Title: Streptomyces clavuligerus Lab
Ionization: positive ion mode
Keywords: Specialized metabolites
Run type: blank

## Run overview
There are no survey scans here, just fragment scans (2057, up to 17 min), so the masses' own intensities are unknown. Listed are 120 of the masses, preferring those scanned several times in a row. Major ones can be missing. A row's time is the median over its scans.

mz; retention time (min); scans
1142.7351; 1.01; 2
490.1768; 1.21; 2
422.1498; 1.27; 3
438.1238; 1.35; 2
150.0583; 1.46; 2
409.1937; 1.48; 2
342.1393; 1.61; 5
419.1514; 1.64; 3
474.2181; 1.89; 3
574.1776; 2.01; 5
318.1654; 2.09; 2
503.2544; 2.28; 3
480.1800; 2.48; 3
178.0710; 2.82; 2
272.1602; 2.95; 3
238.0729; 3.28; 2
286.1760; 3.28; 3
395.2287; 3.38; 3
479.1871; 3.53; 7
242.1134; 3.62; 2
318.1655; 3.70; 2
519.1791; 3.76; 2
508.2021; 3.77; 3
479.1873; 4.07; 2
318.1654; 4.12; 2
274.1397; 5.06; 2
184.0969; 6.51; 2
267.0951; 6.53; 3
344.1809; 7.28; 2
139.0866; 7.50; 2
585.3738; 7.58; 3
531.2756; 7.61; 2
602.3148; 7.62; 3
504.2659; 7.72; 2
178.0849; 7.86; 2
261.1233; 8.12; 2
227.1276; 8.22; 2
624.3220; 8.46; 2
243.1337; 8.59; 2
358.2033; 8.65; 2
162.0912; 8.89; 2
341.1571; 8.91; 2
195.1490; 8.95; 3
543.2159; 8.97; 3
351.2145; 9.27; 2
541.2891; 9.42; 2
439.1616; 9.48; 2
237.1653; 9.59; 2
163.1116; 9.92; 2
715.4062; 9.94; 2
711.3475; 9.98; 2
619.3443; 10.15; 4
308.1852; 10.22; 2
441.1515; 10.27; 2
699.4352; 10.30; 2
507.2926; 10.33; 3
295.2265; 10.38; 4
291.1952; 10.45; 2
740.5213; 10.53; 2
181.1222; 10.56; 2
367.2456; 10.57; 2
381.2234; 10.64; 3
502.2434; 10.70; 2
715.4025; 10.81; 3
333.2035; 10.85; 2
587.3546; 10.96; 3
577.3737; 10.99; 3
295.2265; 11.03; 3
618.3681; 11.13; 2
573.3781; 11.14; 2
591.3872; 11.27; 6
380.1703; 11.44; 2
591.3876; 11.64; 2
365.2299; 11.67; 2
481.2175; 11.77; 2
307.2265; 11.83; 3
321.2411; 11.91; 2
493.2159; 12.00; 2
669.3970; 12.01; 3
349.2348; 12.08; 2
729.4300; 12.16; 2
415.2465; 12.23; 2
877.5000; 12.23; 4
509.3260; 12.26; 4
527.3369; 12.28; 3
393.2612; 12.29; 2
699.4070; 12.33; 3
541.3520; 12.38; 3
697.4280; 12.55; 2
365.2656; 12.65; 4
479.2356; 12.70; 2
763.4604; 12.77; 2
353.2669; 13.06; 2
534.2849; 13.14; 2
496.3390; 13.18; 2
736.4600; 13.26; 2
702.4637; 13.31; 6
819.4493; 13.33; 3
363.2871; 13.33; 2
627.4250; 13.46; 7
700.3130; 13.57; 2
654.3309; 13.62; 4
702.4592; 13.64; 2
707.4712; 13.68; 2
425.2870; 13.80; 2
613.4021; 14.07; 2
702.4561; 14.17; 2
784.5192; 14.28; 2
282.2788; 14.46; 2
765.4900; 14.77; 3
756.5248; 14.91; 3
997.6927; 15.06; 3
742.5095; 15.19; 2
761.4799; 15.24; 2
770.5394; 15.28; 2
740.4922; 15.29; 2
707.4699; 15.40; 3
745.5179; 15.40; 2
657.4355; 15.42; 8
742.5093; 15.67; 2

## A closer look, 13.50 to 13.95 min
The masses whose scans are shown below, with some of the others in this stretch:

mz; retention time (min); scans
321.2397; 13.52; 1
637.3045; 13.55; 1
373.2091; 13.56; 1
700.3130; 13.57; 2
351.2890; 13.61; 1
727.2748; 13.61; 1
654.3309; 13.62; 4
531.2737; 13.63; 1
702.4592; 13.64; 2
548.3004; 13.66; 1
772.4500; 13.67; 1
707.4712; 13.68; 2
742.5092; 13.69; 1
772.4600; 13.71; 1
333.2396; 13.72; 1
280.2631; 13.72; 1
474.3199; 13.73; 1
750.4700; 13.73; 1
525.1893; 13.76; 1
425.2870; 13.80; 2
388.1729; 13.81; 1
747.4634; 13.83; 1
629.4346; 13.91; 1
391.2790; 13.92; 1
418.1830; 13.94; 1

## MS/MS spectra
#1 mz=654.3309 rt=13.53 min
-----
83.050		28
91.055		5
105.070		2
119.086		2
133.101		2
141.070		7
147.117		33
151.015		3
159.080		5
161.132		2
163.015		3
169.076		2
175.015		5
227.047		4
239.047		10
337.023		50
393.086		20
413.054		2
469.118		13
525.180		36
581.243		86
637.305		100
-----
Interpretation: Precursor loses NH3 to 637.305. [M+NH4]+ of C33H50O8P2; best candidate, uncertain: CC(C)(C)c1ccc(OP2(=O)OCC3(CO2)COP(=O)(Oc2ccc(C(C)(C)C)cc2C(C)(C)C)OC3)c(C(C)(C)C)c1. Class: Organic phosphoric acids and derivatives.
Possible structures for C33H50O8P2 [M+NH4]+ (probability):
- CC(C)(C)c1ccc(OP2(=O)OCC3(CO2)COP(=O)(Oc2ccc(C(C)(C)C)cc2C(C)(C)C)OC3)c(C(C)(C)C)c1: 0.65
- not listed: 0.35

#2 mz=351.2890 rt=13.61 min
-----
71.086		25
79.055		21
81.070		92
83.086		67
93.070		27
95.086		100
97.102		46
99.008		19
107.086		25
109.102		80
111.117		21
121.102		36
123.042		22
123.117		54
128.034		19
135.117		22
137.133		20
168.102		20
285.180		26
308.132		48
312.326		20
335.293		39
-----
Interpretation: The ion is C22H39O3+.

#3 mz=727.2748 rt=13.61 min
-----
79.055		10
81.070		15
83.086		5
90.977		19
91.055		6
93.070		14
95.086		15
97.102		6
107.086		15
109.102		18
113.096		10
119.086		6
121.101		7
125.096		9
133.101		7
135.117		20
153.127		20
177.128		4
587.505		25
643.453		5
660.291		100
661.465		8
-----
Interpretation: By mass alone: 135.117 C10H15+, 109.102 C8H13+, 107.086 C8H11+, 95.086 C7H11+, 81.070 C6H9+. No formula scored well. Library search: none.

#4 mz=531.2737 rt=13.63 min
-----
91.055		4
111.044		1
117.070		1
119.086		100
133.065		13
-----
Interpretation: By mass alone: 119.086 C9H11+. Candidate ion formulas, none certain: C33H39O6+, score 0.79; C25H43N2O8S+, score 0.09. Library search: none.

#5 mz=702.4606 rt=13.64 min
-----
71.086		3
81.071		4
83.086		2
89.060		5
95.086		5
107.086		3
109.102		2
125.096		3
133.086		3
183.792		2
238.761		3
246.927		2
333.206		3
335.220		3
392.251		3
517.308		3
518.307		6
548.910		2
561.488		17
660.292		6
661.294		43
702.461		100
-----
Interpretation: By mass alone: 133.086 C6H13O3+, 107.086 C8H11+, 95.086 C7H11+, 89.060 C4H9O2+, 81.071 C6H9+. No formula scored well. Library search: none.

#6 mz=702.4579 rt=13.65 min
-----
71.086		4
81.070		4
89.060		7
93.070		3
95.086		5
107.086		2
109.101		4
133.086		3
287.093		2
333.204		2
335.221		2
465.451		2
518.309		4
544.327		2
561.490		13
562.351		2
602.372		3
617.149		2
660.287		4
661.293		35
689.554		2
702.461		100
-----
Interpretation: By mass alone: 133.086 C6H13O3+, 109.101 C8H13+, 95.086 C7H11+, 89.060 C4H9O2+, 81.070 C6H9+. Commonly read as 89.060 (polyethylene glycol unit), though other structures fit. No formula scored well. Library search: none.

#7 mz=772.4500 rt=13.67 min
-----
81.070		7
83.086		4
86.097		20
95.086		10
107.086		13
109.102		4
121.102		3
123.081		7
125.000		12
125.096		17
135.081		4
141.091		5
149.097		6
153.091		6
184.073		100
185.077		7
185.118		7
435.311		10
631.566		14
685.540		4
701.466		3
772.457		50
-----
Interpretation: By mass alone: 125.096 C8H13O+, 123.081 C8H11O+, 107.086 C8H11+, 95.086 C7H11+, 86.097 C5H12N+. No formula scored well. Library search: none.

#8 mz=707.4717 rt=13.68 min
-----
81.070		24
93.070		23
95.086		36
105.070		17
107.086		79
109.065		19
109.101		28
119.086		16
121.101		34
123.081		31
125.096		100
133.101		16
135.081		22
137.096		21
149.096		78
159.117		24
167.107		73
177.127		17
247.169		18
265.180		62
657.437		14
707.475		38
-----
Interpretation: The ion is C40H67O10+.

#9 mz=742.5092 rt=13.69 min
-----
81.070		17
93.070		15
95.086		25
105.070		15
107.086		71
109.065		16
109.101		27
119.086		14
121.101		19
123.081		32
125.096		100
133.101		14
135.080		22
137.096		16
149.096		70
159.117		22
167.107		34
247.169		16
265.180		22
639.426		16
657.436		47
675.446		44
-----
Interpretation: Nigericin, COC1CC(CC2CCC(C)C(C(C)C(=O)O)O2)OC2(OC(C)(C3CCC(C)(C4OC(C5OC(O)(CO)C(C)CC5C)CC4C)O3)CC2C)C1C or a close isomer (C40H68O11, [M+NH4]+).
Possible structures for C40H68O11 [M+NH4]+ (probability):
- Nigericin, COC1CC(CC2CCC(C)C(C(C)C(=O)O)O2)OC2(OC(C)(C3CCC(C)(C4OC(C5OC(O)(CO)C(C)CC5C)CC4C)O3)CC2C)C1C: 0.26
- Abierixin, COC1CC(CC(O)CCC(C)C=C(C)C(=O)O)OC2(OC(C)(C3CCC(C)(C4OC(C5OC(O)(CO)C(C)CC5C)CC4C)O3)CC2C)C1C: 0.12
- CC1CC(C)C(O)(CO)OC1C1CC(C)C(C2(C)CCC(C3(C)CC(C)C4(OC(CC5CCC(C)C(C(C)C(=O)O)O5)CC(CO)C4C)O3)O2)O1: 0.04
- not listed: 0.58

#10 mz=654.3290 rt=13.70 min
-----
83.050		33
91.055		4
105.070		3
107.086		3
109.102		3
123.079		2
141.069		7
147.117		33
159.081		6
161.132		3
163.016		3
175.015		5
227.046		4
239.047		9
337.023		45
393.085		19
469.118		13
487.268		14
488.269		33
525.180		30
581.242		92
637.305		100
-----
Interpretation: Precursor loses NH3 to 637.305. Best ion formula, uncertain: C33H54NO8P2+.

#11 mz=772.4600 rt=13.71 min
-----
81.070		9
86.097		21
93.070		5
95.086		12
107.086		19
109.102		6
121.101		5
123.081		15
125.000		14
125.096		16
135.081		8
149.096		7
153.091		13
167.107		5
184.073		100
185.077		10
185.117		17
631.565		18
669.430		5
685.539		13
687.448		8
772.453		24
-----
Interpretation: By mass alone: 125.096 C8H13O+, 123.081 C8H11O+, 107.086 C8H11+, 95.086 C7H11+, 86.097 C5H12N+. No formula scored well. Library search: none.

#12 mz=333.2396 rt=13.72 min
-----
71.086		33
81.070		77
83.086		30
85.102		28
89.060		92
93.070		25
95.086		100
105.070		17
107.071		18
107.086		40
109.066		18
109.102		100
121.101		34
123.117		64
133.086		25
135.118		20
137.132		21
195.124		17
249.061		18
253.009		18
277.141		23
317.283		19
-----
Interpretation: Tentatively the lipid FA 18:2;O methyl ester (C19H34O3, [M+Na]+). This ion alone may not settle the call.

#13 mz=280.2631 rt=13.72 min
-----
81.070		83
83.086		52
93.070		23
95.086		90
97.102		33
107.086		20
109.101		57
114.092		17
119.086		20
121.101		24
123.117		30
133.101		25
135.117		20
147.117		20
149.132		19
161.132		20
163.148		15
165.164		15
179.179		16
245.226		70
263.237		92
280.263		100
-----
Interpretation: The ion is C18H34NO+.

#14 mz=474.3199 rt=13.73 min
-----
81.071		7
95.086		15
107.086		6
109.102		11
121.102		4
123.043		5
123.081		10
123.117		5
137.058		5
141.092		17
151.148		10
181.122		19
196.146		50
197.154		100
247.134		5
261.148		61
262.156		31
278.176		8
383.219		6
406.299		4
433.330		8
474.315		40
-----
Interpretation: Best ion formula, uncertain: C28H44NO5+.

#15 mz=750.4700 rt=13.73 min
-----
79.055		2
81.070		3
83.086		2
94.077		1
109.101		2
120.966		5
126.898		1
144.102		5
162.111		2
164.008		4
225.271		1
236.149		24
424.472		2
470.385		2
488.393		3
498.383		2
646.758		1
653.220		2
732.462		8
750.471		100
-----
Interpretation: C41H61FN7O5+ fits the precursor's mass; [M+H]+ of C41H60FN7O5. Structure not assigned.

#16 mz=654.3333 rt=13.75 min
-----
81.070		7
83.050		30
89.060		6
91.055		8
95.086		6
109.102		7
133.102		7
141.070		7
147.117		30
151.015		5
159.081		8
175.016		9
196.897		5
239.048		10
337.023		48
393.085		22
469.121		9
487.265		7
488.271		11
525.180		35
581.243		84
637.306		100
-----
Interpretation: [M+NH4]+ of C33H50O8P2; best candidate, uncertain: CC(C)(C)c1ccc(OP2(=O)OCC3(CO2)COP(=O)(Oc2ccc(C(C)(C)C)cc2C(C)(C)C)OC3)c(C(C)(C)C)c1.
Possible structures for C33H50O8P2 [M+NH4]+ (probability):
- CC(C)(C)c1ccc(OP2(=O)OCC3(CO2)COP(=O)(Oc2ccc(C(C)(C)C)cc2C(C)(C)C)OC3)c(C(C)(C)C)c1: 0.64
- not listed: 0.36

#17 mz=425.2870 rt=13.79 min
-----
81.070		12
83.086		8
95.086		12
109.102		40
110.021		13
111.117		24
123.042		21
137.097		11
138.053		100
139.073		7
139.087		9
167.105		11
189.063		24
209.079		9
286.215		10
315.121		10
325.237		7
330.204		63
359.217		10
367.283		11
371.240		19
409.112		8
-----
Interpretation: By mass alone: 137.097 C9H13O+, 111.117 C8H15+, 109.102 C8H13+, 95.086 C7H11+, 81.070 C6H9+. No formula scored well. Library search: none.

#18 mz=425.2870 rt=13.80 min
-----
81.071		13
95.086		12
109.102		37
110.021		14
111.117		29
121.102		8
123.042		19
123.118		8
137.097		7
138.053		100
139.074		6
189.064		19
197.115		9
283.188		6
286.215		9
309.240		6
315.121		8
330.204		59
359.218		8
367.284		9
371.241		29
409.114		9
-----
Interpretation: By mass alone: 123.118 C9H15+, 111.117 C8H15+, 109.102 C8H13+, 95.086 C7H11+, 81.071 C6H9+. No formula scored well. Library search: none.

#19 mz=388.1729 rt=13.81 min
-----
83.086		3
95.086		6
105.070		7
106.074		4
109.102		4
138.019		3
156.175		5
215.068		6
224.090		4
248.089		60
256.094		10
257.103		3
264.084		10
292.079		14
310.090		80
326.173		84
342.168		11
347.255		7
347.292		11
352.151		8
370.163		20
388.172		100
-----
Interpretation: Likely formula C19H27NO6 ([M+Na]+, ion C19H27NNaO6+).
Possible structures for C19H27NO6 [M+Na]+ (probability):
- Harzianic acid, CCCC=CC=CC(O)=C1C(=O)C(CC(O)(C(=O)O)C(C)C)N(C)C1=O: 0.44
- CCCC=CC=CC(O)=C1C(=O)NC(CC(O)(C(=O)O)C(C)CC)C1=O (in silico): 0.03
- not listed: 0.53

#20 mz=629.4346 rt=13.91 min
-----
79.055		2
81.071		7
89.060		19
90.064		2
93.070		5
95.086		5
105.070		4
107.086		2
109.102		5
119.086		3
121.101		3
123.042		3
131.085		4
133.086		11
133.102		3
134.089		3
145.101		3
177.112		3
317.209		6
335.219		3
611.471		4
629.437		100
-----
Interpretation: By mass alone: 133.086 C6H13O3+, 95.086 C7H11+, 93.070 C7H9+, 89.060 C4H9O2+, 81.071 C6H9+. Commonly read as 133.086 (polyethylene glycol unit), 89.060 (polyethylene glycol unit), though other structures fit. No formula scored well. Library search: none. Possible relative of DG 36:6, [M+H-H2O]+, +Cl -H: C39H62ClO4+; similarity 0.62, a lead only.

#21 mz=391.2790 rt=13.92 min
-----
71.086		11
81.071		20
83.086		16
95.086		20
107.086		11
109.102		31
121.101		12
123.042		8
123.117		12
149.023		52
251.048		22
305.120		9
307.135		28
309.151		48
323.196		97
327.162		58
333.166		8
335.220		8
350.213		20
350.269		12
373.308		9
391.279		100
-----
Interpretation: By mass alone: 123.117 C9H15+, 121.101 C9H13+, 109.102 C8H13+, 95.086 C7H11+, 83.086 C6H11+. No formula scored well. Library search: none.

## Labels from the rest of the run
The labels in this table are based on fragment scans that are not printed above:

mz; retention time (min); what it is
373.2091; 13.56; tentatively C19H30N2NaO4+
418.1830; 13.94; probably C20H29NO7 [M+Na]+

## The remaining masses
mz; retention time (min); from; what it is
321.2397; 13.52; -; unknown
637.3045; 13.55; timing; probably [M+H]+ of the molecule that gives 654.3309 (C33H50O8P2), usually a lab contaminant
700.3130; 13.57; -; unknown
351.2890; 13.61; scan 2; C22H39O3+
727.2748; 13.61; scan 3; unknown
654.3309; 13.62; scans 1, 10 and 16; tentatively CC(C)(C)c1ccc(OP2(=O)OCC3(CO2)COP(=O)(Oc2ccc(C(C)(C)C)cc2C(C)(C)C)OC3)c(C(C)(C)C)c1, C33H50O8P2 [M+NH4]+, usually a lab contaminant
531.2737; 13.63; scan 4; unknown
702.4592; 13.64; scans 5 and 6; unknown
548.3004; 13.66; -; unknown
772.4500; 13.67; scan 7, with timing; probably [M+Na]+ of the molecule that gives 750.4700 (C41H60FN7O5)
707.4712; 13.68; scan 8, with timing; probably [M+H-H2O]+ of the molecule that gives 742.5092 (Nigericin or an isomer)
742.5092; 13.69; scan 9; Nigericin or an isomer, C40H68O11 [M+NH4]+
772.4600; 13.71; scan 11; unknown
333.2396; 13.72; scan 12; tentatively FA 18:2;O methyl ester, C19H34O3 [M+Na]+
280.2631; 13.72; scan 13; C18H34NO+
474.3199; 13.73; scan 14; tentatively C28H44NO5+
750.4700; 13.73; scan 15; probably C41H60FN7O5 [M+H]+
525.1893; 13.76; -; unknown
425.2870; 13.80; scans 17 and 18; unknown
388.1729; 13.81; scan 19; probably C19H27NO6 [M+Na]+
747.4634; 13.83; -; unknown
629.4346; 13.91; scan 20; unknown
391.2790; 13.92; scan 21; unknown

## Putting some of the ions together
- At 13.62 min, 2 masses probably come from one molecule, tentatively CC(C)(C)c1ccc(OP2(=O)OCC3(CO2)COP(=O)(Oc2ccc(C(C)(C)C)cc2C(C)(C)C)OC3)c(C(C)(C)C)c1 (C33H50O8P2), usually a lab contaminant: 654.3309 [M+NH4]+ and 637.3045 [M+H]+.
- At 13.69 min, 2 masses probably come from one molecule, Nigericin or an isomer (C40H68O11): 742.5092 [M+NH4]+ and 707.4712 [M+H-H2O]+.
- At 13.73 min, 2 masses probably come from one molecule, C41H60FN7O5: 750.4700 [M+H]+ and 772.4500 [M+Na]+.